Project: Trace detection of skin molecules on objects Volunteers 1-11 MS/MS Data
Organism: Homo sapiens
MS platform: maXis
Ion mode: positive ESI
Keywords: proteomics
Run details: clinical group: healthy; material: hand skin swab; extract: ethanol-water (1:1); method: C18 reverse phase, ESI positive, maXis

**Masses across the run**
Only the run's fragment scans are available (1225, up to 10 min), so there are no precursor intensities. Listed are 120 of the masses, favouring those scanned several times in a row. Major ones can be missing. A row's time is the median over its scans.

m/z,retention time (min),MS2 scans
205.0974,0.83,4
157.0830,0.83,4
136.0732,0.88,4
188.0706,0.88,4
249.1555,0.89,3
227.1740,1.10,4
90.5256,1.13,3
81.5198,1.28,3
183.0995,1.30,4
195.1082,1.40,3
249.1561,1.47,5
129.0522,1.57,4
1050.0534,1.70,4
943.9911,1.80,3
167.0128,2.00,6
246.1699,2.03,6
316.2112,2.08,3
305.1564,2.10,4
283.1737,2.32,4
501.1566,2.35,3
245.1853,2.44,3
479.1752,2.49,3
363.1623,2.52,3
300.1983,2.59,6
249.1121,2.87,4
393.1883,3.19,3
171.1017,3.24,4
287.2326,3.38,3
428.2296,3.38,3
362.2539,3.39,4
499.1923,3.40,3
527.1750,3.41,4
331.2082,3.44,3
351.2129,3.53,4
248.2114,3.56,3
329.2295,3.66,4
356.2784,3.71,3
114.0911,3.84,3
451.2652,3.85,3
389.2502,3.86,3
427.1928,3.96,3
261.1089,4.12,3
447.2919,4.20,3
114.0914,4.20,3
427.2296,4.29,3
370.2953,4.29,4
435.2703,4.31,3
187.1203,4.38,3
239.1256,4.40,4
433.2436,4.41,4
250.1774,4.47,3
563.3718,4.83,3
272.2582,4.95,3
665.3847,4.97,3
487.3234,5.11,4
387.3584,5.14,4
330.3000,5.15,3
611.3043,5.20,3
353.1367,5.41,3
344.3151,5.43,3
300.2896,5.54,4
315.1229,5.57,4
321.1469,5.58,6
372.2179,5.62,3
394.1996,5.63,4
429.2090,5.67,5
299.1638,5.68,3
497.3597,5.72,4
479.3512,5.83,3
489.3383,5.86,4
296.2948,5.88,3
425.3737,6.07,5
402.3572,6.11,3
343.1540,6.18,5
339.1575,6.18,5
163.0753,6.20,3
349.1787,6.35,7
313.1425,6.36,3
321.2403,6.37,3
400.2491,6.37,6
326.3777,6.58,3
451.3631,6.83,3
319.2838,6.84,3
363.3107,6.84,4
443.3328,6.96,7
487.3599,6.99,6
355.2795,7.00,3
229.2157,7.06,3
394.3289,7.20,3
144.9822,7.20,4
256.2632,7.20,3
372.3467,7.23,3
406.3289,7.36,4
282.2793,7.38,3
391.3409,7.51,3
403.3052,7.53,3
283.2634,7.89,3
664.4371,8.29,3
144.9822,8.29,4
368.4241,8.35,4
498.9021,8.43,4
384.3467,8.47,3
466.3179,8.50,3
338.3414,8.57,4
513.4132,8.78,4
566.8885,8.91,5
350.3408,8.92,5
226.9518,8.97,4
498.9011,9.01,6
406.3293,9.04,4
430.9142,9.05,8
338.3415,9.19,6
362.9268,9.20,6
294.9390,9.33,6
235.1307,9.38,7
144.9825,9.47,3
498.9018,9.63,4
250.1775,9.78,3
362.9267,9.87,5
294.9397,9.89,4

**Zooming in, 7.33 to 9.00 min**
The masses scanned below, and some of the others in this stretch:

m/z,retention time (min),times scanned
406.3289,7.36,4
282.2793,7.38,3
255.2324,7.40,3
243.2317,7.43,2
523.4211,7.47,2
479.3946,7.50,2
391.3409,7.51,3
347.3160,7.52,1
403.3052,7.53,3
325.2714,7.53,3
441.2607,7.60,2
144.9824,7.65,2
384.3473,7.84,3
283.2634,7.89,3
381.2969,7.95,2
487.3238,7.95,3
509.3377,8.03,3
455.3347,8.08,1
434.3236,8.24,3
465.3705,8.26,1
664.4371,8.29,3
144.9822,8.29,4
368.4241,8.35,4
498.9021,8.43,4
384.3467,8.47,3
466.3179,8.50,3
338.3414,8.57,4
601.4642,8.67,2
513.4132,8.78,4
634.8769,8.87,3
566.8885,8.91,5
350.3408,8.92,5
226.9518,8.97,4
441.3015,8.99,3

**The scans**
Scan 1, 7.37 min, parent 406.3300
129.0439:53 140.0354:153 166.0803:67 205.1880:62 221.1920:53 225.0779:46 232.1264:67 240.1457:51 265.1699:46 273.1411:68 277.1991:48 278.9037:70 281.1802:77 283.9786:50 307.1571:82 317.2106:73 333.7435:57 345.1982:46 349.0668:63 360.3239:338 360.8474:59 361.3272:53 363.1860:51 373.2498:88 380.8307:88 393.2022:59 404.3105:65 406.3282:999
Tentative composition C23H45NNaO3+. Another ion of the same compound would help confirm this.

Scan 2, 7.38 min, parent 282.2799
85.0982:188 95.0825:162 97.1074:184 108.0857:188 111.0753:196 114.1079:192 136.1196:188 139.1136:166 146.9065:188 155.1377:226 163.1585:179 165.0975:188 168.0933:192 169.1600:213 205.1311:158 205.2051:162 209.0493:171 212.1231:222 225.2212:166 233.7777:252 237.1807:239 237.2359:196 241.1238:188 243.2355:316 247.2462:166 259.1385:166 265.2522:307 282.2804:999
Tentative composition C18H36NO+. This scan alone may not settle the call. Some main peaks are unassigned, so the spectrum may be mixed.

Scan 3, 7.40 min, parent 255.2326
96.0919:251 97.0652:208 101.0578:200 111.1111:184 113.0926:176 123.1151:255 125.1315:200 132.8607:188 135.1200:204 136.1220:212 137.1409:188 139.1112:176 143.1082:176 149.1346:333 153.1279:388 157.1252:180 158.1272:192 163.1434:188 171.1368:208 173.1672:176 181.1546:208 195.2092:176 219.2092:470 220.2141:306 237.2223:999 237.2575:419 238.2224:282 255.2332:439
Tentative composition C16H31O2+. Some main peaks are unassigned, so the spectrum may be mixed.

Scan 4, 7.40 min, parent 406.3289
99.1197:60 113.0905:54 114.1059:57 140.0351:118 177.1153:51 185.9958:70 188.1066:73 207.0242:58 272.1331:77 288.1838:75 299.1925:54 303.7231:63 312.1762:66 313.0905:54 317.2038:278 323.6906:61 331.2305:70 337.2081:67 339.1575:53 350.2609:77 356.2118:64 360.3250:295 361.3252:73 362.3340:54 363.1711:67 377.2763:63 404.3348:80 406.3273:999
Neutral losses: CO2 to 362.3340, C4H8 to 350.2609. Formula: undetermined. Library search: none.

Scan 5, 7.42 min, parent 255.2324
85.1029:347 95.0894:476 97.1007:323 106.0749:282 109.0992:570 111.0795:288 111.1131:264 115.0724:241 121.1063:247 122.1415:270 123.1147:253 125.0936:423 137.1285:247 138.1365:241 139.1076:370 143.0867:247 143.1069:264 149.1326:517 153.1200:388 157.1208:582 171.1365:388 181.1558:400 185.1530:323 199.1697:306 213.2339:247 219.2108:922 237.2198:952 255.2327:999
Tentative composition C16H31O2+. Some main peaks are unassigned, so the spectrum may be mixed.

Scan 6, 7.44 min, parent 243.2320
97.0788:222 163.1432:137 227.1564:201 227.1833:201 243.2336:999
Tentative composition C15H31O2+. This scan alone may not settle the call.

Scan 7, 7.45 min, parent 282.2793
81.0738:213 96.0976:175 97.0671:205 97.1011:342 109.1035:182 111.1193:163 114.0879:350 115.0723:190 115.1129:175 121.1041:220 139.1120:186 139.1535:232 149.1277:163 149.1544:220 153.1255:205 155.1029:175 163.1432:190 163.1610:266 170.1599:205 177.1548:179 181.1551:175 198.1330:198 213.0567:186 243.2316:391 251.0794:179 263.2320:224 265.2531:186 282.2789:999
Tentative composition C18H36NO+. This scan alone may not settle the call. Some main peaks are unassigned, so the spectrum may be mixed.

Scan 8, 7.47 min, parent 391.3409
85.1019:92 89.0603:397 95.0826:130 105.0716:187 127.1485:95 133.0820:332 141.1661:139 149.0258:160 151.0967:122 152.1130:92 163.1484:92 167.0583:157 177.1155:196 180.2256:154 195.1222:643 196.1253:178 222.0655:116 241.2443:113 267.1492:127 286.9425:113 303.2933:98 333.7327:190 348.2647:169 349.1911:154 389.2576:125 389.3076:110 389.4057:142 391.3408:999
Fragments with one fitting formula: 163.1484 C12H19+, 127.1485 C9H19+, 89.0603 C4H9O2+, 85.1019 C6H13+. Formula: undetermined. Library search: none.

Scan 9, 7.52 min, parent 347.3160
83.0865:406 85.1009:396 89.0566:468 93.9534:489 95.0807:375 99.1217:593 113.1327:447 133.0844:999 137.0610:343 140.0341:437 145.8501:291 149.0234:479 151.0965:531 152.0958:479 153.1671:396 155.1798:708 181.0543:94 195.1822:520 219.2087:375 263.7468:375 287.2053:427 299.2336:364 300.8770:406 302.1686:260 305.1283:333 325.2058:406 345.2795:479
Fragments with one fitting formula: 155.1798 C11H23+, 140.0341 C6H6NO3+, 113.1327 C8H17+, 85.1009 C6H13+, 83.0865 C6H11+. Formula: undetermined. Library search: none.

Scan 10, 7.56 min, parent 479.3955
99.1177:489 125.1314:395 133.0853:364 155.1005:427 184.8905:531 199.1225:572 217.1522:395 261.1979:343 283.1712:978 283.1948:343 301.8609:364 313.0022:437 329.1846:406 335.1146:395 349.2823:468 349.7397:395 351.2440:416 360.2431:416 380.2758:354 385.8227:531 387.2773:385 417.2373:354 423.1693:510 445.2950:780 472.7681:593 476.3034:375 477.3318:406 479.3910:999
Tentative composition C26H55O7+. This scan alone may not settle the call. Some main peaks are unassigned, so the spectrum may be mixed.

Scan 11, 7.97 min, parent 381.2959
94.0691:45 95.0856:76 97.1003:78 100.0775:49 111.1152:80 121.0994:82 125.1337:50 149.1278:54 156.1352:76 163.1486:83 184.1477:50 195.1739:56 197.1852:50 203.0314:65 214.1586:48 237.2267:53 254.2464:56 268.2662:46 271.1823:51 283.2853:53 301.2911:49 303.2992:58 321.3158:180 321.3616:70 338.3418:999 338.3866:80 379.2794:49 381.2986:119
Fragments with one fitting formula: 163.1486 C12H19+, 149.1278 C6H17N2O2+, 97.1003 C7H13+, 95.0856 C7H11+. Formula: undetermined. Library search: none.

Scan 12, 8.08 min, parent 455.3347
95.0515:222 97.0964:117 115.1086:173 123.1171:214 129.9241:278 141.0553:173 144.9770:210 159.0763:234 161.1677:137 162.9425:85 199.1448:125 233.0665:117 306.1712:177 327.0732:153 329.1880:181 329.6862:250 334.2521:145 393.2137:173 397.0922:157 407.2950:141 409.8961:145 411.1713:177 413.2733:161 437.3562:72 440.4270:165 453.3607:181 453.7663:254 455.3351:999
Fragments with one fitting formula: 141.0553 C7H9O3+, 123.1171 C9H15+. Formula: undetermined. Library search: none.

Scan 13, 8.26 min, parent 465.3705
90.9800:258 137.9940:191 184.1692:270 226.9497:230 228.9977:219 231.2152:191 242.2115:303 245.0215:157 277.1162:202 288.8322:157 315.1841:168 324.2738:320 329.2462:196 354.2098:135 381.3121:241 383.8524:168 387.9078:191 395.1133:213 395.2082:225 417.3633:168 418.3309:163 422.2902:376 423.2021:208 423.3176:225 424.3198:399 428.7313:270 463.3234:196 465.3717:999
Neutral losses: C3H6 to 423.3176, CH4S to 417.3633. Formula: undetermined. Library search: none.

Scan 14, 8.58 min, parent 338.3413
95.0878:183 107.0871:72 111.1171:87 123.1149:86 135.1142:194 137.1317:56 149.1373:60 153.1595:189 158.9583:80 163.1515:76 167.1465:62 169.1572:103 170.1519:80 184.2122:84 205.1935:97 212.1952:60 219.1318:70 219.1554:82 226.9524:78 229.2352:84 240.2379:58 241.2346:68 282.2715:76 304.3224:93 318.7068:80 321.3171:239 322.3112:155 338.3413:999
Fragments with one fitting formula: 137.1317 C10H17+, 111.1171 C8H15+. Formula: undetermined. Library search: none.

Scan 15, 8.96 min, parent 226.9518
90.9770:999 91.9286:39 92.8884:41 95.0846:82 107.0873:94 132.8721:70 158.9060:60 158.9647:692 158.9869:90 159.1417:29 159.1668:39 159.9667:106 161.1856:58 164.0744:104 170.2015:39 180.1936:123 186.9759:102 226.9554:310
Likely salt cluster ion.

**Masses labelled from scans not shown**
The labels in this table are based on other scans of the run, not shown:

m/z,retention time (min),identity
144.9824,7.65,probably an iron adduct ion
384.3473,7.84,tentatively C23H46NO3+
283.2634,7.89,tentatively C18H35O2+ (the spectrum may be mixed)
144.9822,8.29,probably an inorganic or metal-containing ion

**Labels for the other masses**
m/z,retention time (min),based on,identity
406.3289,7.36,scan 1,tentatively C23H45NNaO3+
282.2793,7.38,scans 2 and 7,tentatively C18H36NO+ (the spectrum may be mixed)
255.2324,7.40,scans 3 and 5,tentatively C16H31O2+ (the spectrum may be mixed)
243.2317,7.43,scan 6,tentatively C15H31O2+
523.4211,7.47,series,"probably an ethoxylated polymer, in a series with steps of C2H4O"
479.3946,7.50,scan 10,"tentatively C26H55O7+ (the spectrum may be mixed), in a PEG-type series, so probably a contaminant"
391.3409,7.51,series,"probably an ethoxylated polymer, in a series with steps of C2H4O"
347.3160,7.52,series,"probably an ethoxylated polymer, in a series with steps of C2H4O"
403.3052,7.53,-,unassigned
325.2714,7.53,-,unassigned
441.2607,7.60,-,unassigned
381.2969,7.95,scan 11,unassigned
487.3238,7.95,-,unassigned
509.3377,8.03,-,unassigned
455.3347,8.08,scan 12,unassigned
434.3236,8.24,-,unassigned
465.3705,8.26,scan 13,unassigned
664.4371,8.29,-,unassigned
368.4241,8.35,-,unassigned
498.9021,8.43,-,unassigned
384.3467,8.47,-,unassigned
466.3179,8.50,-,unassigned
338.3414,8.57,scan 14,unassigned
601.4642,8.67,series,"probably an ethoxylated polymer, in a series with steps of C2H4O"
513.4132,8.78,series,"probably an ethoxylated polymer, in a series with steps of C2H4O"
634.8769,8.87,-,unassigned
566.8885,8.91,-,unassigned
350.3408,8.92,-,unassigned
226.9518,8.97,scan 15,probably a salt cluster ion
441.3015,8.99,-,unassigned